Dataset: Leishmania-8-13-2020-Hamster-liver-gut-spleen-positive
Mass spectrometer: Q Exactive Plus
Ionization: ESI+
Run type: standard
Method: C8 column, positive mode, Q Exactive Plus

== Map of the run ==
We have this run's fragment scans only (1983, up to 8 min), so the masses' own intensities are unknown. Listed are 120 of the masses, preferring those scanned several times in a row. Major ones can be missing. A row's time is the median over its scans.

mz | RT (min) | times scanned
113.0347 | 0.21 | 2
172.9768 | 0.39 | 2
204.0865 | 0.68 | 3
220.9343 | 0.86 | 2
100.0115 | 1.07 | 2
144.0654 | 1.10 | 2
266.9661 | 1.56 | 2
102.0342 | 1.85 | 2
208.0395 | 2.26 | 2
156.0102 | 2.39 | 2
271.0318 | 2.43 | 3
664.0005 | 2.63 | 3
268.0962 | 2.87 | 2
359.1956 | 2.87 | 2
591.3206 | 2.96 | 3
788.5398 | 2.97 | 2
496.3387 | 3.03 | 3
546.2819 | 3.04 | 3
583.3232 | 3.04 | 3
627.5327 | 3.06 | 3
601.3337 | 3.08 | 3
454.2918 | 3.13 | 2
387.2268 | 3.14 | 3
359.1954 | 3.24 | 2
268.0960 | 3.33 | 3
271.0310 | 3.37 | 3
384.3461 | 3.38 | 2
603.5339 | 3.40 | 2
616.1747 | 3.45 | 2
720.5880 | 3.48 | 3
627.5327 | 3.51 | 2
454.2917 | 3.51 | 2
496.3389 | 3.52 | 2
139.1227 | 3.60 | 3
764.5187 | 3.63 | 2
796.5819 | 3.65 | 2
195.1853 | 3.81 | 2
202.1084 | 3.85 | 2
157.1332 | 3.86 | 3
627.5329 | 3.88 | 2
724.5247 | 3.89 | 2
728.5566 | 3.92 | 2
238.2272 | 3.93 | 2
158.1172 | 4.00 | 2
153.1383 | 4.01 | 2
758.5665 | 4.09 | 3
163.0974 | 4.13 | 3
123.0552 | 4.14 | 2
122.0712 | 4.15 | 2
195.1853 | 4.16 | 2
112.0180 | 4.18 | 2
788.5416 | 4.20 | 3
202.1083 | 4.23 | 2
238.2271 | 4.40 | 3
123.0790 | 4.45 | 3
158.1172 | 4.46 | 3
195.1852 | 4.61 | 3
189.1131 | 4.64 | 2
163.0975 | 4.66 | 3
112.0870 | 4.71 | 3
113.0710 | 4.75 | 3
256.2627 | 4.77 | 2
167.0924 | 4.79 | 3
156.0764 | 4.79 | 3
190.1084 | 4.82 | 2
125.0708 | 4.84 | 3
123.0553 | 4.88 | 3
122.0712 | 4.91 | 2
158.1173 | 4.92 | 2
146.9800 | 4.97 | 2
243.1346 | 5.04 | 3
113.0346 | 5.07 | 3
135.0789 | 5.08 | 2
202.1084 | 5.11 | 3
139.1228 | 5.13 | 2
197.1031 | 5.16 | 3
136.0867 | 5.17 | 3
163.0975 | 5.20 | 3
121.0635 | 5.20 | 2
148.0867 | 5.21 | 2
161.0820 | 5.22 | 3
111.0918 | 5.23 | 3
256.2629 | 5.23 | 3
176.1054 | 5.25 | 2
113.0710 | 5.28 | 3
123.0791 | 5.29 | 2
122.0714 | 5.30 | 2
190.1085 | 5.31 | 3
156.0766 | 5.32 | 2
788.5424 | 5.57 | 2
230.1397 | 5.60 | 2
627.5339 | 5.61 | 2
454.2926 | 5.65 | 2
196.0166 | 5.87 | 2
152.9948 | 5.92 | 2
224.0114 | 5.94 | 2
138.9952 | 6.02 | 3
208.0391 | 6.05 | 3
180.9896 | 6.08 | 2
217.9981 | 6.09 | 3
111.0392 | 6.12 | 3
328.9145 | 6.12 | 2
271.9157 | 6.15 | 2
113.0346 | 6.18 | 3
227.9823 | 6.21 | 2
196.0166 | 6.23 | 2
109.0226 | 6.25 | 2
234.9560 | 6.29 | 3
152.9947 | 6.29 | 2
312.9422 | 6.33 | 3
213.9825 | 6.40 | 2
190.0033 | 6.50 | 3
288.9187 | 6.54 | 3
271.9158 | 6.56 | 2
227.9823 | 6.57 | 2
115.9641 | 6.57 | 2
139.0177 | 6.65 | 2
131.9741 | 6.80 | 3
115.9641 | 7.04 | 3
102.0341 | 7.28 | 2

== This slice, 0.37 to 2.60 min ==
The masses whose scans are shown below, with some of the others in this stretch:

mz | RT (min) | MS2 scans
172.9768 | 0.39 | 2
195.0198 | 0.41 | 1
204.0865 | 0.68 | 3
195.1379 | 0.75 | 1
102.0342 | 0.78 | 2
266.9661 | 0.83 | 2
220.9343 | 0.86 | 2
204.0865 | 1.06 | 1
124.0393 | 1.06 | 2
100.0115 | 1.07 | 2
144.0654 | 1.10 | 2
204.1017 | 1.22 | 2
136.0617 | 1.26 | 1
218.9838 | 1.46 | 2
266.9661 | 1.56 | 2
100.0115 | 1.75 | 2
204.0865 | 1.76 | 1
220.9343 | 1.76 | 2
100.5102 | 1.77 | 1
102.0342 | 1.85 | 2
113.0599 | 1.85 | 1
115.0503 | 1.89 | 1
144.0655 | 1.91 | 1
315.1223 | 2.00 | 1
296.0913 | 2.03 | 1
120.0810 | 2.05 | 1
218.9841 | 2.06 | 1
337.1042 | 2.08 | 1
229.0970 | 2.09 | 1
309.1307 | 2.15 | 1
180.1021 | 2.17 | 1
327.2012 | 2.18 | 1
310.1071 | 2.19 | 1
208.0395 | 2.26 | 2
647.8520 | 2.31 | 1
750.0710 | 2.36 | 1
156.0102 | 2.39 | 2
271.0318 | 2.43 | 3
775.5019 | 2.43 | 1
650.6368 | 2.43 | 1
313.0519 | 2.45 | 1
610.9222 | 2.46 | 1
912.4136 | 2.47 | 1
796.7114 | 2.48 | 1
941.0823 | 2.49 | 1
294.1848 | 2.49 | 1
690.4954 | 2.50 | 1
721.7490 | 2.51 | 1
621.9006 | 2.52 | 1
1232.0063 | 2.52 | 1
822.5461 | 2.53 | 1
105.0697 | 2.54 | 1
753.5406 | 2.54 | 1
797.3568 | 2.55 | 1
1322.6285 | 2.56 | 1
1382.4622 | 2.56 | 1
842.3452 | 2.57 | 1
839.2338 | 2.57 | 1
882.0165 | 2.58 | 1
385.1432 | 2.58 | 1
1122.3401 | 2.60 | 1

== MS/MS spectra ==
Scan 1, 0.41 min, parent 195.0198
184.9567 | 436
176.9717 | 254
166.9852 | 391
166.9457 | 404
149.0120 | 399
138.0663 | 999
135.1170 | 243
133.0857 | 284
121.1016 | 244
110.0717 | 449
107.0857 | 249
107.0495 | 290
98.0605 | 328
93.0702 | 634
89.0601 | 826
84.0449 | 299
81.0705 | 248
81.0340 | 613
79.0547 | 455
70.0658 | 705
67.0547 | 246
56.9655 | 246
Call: Low-mass fragments fit 107.0495 C7H7O+, 81.0340 C5H5O+, 79.0547 C6H7+, 67.0547 C5H7+.

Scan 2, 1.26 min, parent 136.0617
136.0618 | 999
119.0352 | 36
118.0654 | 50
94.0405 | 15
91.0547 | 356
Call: Ion formula C5H6N5+; adduct and structure open.

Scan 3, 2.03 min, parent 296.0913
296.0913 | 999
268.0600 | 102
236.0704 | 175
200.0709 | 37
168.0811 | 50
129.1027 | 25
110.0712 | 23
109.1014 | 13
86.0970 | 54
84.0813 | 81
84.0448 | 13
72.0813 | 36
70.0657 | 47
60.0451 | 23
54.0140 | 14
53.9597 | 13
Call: Tentative composition C17H14NO4+.
Peak assignments:
296.0913 C17H14NO4+ (precursor)
268.0600 C15H10NO4+ (C2H4 lost)
236.0704 C15H10NO2+ (C2H4O2 lost)
200.0709 C12H10NO2+ (C5H4O2 lost)
168.0811 C12H10N+
84.0448 C4H6NO+
60.0451 C2H6NO+

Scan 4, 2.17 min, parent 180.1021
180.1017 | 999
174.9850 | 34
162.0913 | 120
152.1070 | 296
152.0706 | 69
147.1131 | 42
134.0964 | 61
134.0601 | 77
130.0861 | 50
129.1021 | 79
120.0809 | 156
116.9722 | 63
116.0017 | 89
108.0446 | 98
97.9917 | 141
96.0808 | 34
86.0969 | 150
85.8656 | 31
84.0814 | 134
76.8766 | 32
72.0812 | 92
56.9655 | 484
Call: Tentative composition C10H14NO2+.
Structure candidates for C10H13NO2 [M+H]+, most likely first:
fusaric acid, CCCCc1ccc(C(=O)O)nc1, p=24%
other, p=76%
Peak assignments:
180.1017 C10H14NO2+ (precursor)
162.0913 C10H12NO+ (H2O lost)
152.1070 C9H14NO+ (CO lost)
152.0706 C8H10NO2+ (C2H4 lost)
134.0964 C9H12N+ (CH2O2 lost)
134.0601 C8H8NO+ (C2H6O lost)
130.0861 C6H12NO2+ (C4H2 lost)
120.0809 C8H10N+ (C2H4O2 lost)
108.0446 C6H6NO+ (C4H8O lost)
96.0808 C6H10N+ (C4H4O2 lost)
84.0814 C5H10N+ (C5H4O2 lost)
72.0812 C4H10N+

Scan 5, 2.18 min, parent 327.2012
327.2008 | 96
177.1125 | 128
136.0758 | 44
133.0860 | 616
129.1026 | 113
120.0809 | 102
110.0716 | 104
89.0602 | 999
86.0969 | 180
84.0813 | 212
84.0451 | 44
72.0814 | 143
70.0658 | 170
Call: Ranked ion formulas (unconfirmed): C15H27N4O4+ 0.09. Low-mass fragments fit 133.0860 C6H13O3+, 129.1026 C6H13N2O+, 120.0809 C8H10N+, 110.0716 C5H8N3+, 89.0602 C4H9O2+, 86.0969 C5H12N+, 84.0813 C5H10N+, 72.0814 C4H10N+, 70.0658 C4H8N+.

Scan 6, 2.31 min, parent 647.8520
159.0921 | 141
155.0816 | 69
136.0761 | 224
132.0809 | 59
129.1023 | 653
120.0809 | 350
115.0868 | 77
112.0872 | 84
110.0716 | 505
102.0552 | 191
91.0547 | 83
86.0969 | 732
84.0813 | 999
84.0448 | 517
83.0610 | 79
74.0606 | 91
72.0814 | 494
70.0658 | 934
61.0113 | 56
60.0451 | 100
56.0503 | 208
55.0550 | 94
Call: Low-mass fragments fit 159.0921 C10H11N2+, 136.0761 C8H10NO+, 132.0809 C9H10N+, 129.1023 C6H13N2O+, 120.0809 C8H10N+, 115.0868 C5H11N2O+, 112.0872 C5H10N3+, 110.0716 C5H8N3+, 102.0552 C4H8NO2+, 91.0547 C7H7+, 86.0969 C5H12N+, 84.0813 C5H10N+, 84.0448 C4H6NO+, 83.0610 C4H7N2+, 74.0606 C3H8NO+, 72.0814 C4H10N+, 70.0658 C4H8N+, 60.0451 C2H6NO+, 56.0503 C3H6N+, 55.0550 C4H7+.

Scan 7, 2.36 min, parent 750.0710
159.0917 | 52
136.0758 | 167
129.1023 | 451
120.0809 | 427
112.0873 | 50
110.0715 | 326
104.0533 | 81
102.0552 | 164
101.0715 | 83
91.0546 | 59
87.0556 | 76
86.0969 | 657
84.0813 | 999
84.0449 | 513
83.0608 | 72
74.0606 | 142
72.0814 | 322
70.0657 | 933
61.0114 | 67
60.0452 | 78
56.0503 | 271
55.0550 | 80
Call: Low-mass fragments fit 159.0917 C10H11N2+, 136.0758 C8H10NO+, 129.1023 C6H13N2O+, 120.0809 C8H10N+, 112.0873 C5H10N3+, 110.0715 C5H8N3+, 102.0552 C4H8NO2+, 101.0715 C4H9N2O+, 91.0546 C7H7+, 87.0556 C3H7N2O+, 86.0969 C5H12N+, 84.0813 C5H10N+, 84.0449 C4H6NO+, 83.0608 C4H7N2+, 74.0606 C3H8NO+, 72.0814 C4H10N+, 70.0657 C4H8N+, 60.0452 C2H6NO+, 56.0503 C3H6N+, 55.0550 C4H7+.

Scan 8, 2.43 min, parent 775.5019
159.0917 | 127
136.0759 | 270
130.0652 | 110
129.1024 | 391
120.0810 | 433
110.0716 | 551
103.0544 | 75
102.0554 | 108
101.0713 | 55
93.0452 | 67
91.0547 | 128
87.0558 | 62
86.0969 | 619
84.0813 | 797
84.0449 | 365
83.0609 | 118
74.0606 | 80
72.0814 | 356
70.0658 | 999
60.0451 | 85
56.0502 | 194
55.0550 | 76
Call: Low-mass fragments fit 159.0917 C10H11N2+, 136.0759 C8H10NO+, 130.0652 C9H8N+, 129.1024 C6H13N2O+, 120.0810 C8H10N+, 110.0716 C5H8N3+, 103.0544 C8H7+, 102.0554 C4H8NO2+, 101.0713 C4H9N2O+, 93.0452 C5H5N2+, 91.0547 C7H7+, 87.0558 C3H7N2O+, 86.0969 C5H12N+, 84.0813 C5H10N+, 84.0449 C4H6NO+, 83.0609 C4H7N2+, 74.0606 C3H8NO+, 72.0814 C4H10N+, 70.0658 C4H8N+, 60.0451 C2H6NO+, 56.0502 C3H6N+, 55.0550 C4H7+.

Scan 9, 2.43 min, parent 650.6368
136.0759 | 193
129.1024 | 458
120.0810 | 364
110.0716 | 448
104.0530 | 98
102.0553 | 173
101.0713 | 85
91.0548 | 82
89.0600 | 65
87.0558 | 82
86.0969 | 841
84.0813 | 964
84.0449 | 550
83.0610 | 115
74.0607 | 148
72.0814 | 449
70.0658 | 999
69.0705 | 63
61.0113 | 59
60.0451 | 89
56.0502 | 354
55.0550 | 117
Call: Low-mass fragments fit 136.0759 C8H10NO+, 129.1024 C6H13N2O+, 120.0810 C8H10N+, 110.0716 C5H8N3+, 102.0553 C4H8NO2+, 101.0713 C4H9N2O+, 91.0548 C7H7+, 89.0600 C4H9O2+, 87.0558 C3H7N2O+, 86.0969 C5H12N+, 84.0813 C5H10N+, 84.0449 C4H6NO+, 83.0610 C4H7N2+, 74.0607 C3H8NO+, 72.0814 C4H10N+, 70.0658 C4H8N+, 69.0705 C5H9+, 60.0451 C2H6NO+, 56.0502 C3H6N+, 55.0550 C4H7+.

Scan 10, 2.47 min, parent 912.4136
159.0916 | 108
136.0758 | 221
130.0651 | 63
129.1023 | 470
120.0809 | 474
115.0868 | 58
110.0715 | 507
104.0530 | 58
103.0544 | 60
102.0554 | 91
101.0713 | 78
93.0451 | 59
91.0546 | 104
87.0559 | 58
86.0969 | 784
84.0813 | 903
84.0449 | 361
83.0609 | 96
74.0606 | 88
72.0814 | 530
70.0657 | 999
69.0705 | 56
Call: Tentative composition C47H58N7O12+.
Peak assignments:
159.0916 C10H11N2+
136.0758 C8H10NO+
130.0651 C9H8N+
129.1023 C6H13N2O+
120.0809 C8H10N+
115.0868 C5H11N2O+
110.0715 C5H8N3+
103.0544 C8H7+
102.0554 C4H8NO2+
101.0713 C4H9N2O+
93.0451 C5H5N2+
91.0546 C7H7+
87.0559 C3H7N2O+
86.0969 C5H12N+
84.0813 C5H10N+
84.0449 C4H6NO+
83.0609 C4H7N2+
74.0606 C3H8NO+
72.0814 C4H10N+
70.0657 C4H8N+
69.0705 C5H9+

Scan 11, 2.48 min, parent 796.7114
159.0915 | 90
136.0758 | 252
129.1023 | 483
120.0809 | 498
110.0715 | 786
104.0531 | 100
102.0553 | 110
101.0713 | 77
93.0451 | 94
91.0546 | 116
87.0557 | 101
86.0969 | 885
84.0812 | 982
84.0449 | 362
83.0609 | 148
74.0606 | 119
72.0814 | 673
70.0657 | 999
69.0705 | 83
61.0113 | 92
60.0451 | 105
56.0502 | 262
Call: Low-mass fragments fit 159.0915 C10H11N2+, 136.0758 C8H10NO+, 129.1023 C6H13N2O+, 120.0809 C8H10N+, 110.0715 C5H8N3+, 102.0553 C4H8NO2+, 101.0713 C4H9N2O+, 93.0451 C5H5N2+, 91.0546 C7H7+, 87.0557 C3H7N2O+, 86.0969 C5H12N+, 84.0812 C5H10N+, 84.0449 C4H6NO+, 83.0609 C4H7N2+, 74.0606 C3H8NO+, 72.0814 C4H10N+, 70.0657 C4H8N+, 69.0705 C5H9+, 60.0451 C2H6NO+, 56.0502 C3H6N+.

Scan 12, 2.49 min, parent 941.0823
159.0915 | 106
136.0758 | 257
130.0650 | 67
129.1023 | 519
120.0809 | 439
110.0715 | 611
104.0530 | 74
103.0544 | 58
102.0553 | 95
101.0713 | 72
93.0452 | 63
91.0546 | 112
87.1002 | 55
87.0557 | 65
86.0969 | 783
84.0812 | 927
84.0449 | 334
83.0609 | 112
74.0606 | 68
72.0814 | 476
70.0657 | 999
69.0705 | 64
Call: Low-mass fragments fit 159.0915 C10H11N2+, 136.0758 C8H10NO+, 130.0650 C9H8N+, 129.1023 C6H13N2O+, 120.0809 C8H10N+, 110.0715 C5H8N3+, 103.0544 C8H7+, 102.0553 C4H8NO2+, 101.0713 C4H9N2O+, 93.0452 C5H5N2+, 91.0546 C7H7+, 87.0557 C3H7N2O+, 86.0969 C5H12N+, 84.0812 C5H10N+, 84.0449 C4H6NO+, 83.0609 C4H7N2+, 74.0606 C3H8NO+, 72.0814 C4H10N+, 70.0657 C4H8N+, 69.0705 C5H9+.

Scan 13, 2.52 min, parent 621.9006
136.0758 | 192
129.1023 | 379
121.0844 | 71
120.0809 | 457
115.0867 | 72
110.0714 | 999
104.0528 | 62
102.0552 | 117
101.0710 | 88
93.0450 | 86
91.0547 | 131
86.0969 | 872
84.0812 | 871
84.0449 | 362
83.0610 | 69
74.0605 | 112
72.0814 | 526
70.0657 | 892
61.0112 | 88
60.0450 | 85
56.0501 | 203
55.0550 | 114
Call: Low-mass fragments fit 136.0758 C8H10NO+, 120.0809 C8H10N+, 115.0867 C5H11N2O+, 110.0714 C5H8N3+, 102.0552 C4H8NO2+, 101.0710 C4H9N2O+, 93.0450 C5H5N2+, 91.0547 C7H7+, 86.0969 C5H12N+, 84.0812 C5H10N+, 84.0449 C4H6NO+, 83.0610 C4H7N2+, 74.0605 C3H8NO+, 72.0814 C4H10N+, 70.0657 C4H8N+, 60.0450 C2H6NO+, 56.0501 C3H6N+, 55.0550 C4H7+.

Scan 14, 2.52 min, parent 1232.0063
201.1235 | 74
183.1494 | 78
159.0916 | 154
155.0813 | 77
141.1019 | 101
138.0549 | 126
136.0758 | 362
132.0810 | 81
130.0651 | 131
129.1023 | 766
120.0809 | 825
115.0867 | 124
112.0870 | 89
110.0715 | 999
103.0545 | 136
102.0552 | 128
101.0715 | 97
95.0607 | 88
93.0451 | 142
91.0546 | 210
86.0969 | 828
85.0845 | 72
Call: Low-mass fragments fit 159.0916 C10H11N2+, 136.0758 C8H10NO+, 132.0810 C9H10N+, 130.0651 C9H8N+, 129.1023 C6H13N2O+, 120.0809 C8H10N+, 115.0867 C5H11N2O+, 112.0870 C5H10N3+, 110.0715 C5H8N3+, 103.0545 C8H7+, 102.0552 C4H8NO2+, 101.0715 C4H9N2O+, 95.0607 C5H7N2+, 93.0451 C5H5N2+, 91.0546 C7H7+, 86.0969 C5H12N+.

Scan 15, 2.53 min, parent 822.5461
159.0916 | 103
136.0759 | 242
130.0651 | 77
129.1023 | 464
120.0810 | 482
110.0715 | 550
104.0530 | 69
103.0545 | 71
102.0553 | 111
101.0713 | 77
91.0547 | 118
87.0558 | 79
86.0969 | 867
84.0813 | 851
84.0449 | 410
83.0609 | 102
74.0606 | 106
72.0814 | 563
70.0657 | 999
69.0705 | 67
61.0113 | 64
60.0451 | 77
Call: Low-mass fragments fit 159.0916 C10H11N2+, 136.0759 C8H10NO+, 130.0651 C9H8N+, 129.1023 C6H13N2O+, 120.0810 C8H10N+, 110.0715 C5H8N3+, 103.0545 C8H7+, 102.0553 C4H8NO2+, 101.0713 C4H9N2O+, 91.0547 C7H7+, 87.0558 C3H7N2O+, 86.0969 C5H12N+, 84.0813 C5H10N+, 84.0449 C4H6NO+, 83.0609 C4H7N2+, 74.0606 C3H8NO+, 72.0814 C4H10N+, 70.0657 C4H8N+, 69.0705 C5H9+, 60.0451 C2H6NO+.

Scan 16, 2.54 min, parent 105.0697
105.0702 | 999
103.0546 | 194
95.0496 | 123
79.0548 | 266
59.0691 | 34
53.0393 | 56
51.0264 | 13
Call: Ion formula C8H9+; adduct and structure open.

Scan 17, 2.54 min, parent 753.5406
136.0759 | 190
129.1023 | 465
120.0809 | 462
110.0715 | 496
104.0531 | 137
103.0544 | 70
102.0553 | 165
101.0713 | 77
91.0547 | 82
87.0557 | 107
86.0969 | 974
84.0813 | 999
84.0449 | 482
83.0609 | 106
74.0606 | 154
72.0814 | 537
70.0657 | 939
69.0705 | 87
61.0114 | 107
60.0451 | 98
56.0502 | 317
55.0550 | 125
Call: Low-mass fragments fit 136.0759 C8H10NO+, 129.1023 C6H13N2O+, 120.0809 C8H10N+, 110.0715 C5H8N3+, 103.0544 C8H7+, 102.0553 C4H8NO2+, 101.0713 C4H9N2O+, 91.0547 C7H7+, 87.0557 C3H7N2O+, 86.0969 C5H12N+, 84.0813 C5H10N+, 84.0449 C4H6NO+, 83.0609 C4H7N2+, 74.0606 C3H8NO+, 72.0814 C4H10N+, 70.0657 C4H8N+, 69.0705 C5H9+, 60.0451 C2H6NO+, 56.0502 C3H6N+, 55.0550 C4H7+.

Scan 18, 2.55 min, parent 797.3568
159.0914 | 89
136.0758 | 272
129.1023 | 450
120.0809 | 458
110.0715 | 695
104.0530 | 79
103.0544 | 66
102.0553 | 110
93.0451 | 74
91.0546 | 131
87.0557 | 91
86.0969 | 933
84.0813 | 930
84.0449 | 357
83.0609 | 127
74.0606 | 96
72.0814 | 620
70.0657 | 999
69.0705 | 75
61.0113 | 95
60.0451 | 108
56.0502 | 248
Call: Low-mass fragments fit 159.0914 C10H11N2+, 136.0758 C8H10NO+, 129.1023 C6H13N2O+, 120.0809 C8H10N+, 110.0715 C5H8N3+, 103.0544 C8H7+, 102.0553 C4H8NO2+, 93.0451 C5H5N2+, 91.0546 C7H7+, 87.0557 C3H7N2O+, 86.0969 C5H12N+, 84.0813 C5H10N+, 84.0449 C4H6NO+, 83.0609 C4H7N2+, 74.0606 C3H8NO+, 72.0814 C4H10N+, 70.0657 C4H8N+, 69.0705 C5H9+, 60.0451 C2H6NO+, 56.0502 C3H6N+.

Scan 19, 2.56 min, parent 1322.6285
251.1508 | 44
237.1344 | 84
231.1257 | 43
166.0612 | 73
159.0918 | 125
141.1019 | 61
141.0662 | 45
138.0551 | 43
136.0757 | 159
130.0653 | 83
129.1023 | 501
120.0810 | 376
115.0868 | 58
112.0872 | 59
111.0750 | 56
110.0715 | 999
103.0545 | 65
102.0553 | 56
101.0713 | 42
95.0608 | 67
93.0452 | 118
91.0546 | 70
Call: Low-mass fragments fit 159.0918 C10H11N2+, 130.0653 C9H8N+, 129.1023 C6H13N2O+, 120.0810 C8H10N+, 115.0868 C5H11N2O+, 112.0872 C5H10N3+, 110.0715 C5H8N3+, 103.0545 C8H7+, 102.0553 C4H8NO2+, 95.0608 C5H7N2+, 93.0452 C5H5N2+, 91.0546 C7H7+.

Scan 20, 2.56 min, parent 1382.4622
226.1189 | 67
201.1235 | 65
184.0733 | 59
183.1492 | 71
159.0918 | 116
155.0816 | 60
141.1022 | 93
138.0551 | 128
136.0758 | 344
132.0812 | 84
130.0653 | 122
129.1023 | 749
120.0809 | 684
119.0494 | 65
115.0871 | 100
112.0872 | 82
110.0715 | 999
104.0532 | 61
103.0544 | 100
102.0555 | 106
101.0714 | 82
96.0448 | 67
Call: Low-mass fragments fit 159.0918 C10H11N2+, 138.0551 C7H8NO2+, 136.0758 C8H10NO+, 132.0812 C9H10N+, 130.0653 C9H8N+, 129.1023 C6H13N2O+, 120.0809 C8H10N+, 115.0871 C5H11N2O+, 112.0872 C5H10N3+, 110.0715 C5H8N3+, 103.0544 C8H7+, 102.0555 C4H8NO2+, 101.0714 C4H9N2O+, 96.0448 C5H6NO+.

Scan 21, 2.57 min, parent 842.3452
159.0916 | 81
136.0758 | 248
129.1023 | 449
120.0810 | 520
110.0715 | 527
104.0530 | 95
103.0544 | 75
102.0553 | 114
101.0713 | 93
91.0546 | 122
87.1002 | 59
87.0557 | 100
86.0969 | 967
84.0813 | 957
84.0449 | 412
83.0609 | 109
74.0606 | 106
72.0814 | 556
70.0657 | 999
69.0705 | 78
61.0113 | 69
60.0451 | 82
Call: Low-mass fragments fit 159.0916 C10H11N2+, 136.0758 C8H10NO+, 129.1023 C6H13N2O+, 120.0810 C8H10N+, 110.0715 C5H8N3+, 103.0544 C8H7+, 102.0553 C4H8NO2+, 101.0713 C4H9N2O+, 91.0546 C7H7+, 87.0557 C3H7N2O+, 86.0969 C5H12N+, 84.0813 C5H10N+, 84.0449 C4H6NO+, 83.0609 C4H7N2+, 74.0606 C3H8NO+, 72.0814 C4H10N+, 70.0657 C4H8N+, 69.0705 C5H9+, 60.0451 C2H6NO+.

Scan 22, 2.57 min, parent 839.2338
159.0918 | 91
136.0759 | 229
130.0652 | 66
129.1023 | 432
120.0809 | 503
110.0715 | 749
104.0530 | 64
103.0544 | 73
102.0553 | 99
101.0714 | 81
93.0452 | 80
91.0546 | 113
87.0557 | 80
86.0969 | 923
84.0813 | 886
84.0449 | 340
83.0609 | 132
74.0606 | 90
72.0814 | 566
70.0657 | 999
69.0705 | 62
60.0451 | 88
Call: Low-mass fragments fit 159.0918 C10H11N2+, 136.0759 C8H10NO+, 130.0652 C9H8N+, 129.1023 C6H13N2O+, 120.0809 C8H10N+, 110.0715 C5H8N3+, 103.0544 C8H7+, 102.0553 C4H8NO2+, 101.0714 C4H9N2O+, 93.0452 C5H5N2+, 91.0546 C7H7+, 87.0557 C3H7N2O+, 86.0969 C5H12N+, 84.0813 C5H10N+, 84.0449 C4H6NO+, 83.0609 C4H7N2+, 74.0606 C3H8NO+, 72.0814 C4H10N+, 70.0657 C4H8N+, 69.0705 C5H9+, 60.0451 C2H6NO+.

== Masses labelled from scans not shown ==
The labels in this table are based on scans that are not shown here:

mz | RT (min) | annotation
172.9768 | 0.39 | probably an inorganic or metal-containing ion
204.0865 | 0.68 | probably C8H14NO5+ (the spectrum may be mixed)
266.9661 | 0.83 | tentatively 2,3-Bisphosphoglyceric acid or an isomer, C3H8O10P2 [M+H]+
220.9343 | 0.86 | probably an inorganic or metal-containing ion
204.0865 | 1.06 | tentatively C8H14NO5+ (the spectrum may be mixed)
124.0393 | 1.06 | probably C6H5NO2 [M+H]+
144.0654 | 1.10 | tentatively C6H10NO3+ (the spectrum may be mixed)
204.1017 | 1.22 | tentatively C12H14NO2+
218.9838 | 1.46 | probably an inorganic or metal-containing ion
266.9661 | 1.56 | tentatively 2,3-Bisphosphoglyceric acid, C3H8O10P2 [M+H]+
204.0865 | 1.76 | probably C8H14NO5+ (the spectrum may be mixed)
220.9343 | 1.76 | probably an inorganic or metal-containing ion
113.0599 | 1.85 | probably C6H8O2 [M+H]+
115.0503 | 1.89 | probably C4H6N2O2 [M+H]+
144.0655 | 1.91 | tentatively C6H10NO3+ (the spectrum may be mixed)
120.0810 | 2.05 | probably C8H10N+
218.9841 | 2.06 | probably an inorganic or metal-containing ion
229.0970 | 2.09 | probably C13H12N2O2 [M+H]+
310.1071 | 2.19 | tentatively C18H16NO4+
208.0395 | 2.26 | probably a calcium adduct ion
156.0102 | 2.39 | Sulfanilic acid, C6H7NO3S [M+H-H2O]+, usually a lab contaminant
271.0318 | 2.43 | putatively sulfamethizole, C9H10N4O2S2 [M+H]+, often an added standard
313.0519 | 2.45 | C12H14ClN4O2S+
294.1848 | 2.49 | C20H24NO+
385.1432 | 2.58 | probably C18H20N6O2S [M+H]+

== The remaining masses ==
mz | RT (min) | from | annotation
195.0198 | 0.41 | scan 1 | no label
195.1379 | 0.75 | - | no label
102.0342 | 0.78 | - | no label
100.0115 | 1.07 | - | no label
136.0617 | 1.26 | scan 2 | probably C5H6N5+
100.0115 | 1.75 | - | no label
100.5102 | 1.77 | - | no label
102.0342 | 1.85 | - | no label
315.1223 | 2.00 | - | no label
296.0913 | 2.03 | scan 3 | tentatively C17H14NO4+
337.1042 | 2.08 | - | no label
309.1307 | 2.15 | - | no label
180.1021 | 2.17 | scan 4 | tentatively C10H14NO2+
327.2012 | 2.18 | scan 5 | no label
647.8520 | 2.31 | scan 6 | no label
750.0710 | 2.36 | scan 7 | no label
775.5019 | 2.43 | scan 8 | no label
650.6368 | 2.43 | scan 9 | no label
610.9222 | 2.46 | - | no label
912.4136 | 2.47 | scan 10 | tentatively C47H58N7O12+
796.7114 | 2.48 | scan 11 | no label
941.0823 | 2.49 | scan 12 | no label
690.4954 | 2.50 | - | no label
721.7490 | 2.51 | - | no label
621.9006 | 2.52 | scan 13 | no label
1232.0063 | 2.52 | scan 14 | no label
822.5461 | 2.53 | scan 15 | no label
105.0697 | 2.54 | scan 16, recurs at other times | probably C8H9+ (perhaps background, or a peak's tail)
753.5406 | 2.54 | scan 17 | no label
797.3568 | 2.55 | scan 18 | no label
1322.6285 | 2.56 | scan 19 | no label
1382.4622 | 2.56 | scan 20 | no label
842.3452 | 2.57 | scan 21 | no label
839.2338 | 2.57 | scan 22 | no label
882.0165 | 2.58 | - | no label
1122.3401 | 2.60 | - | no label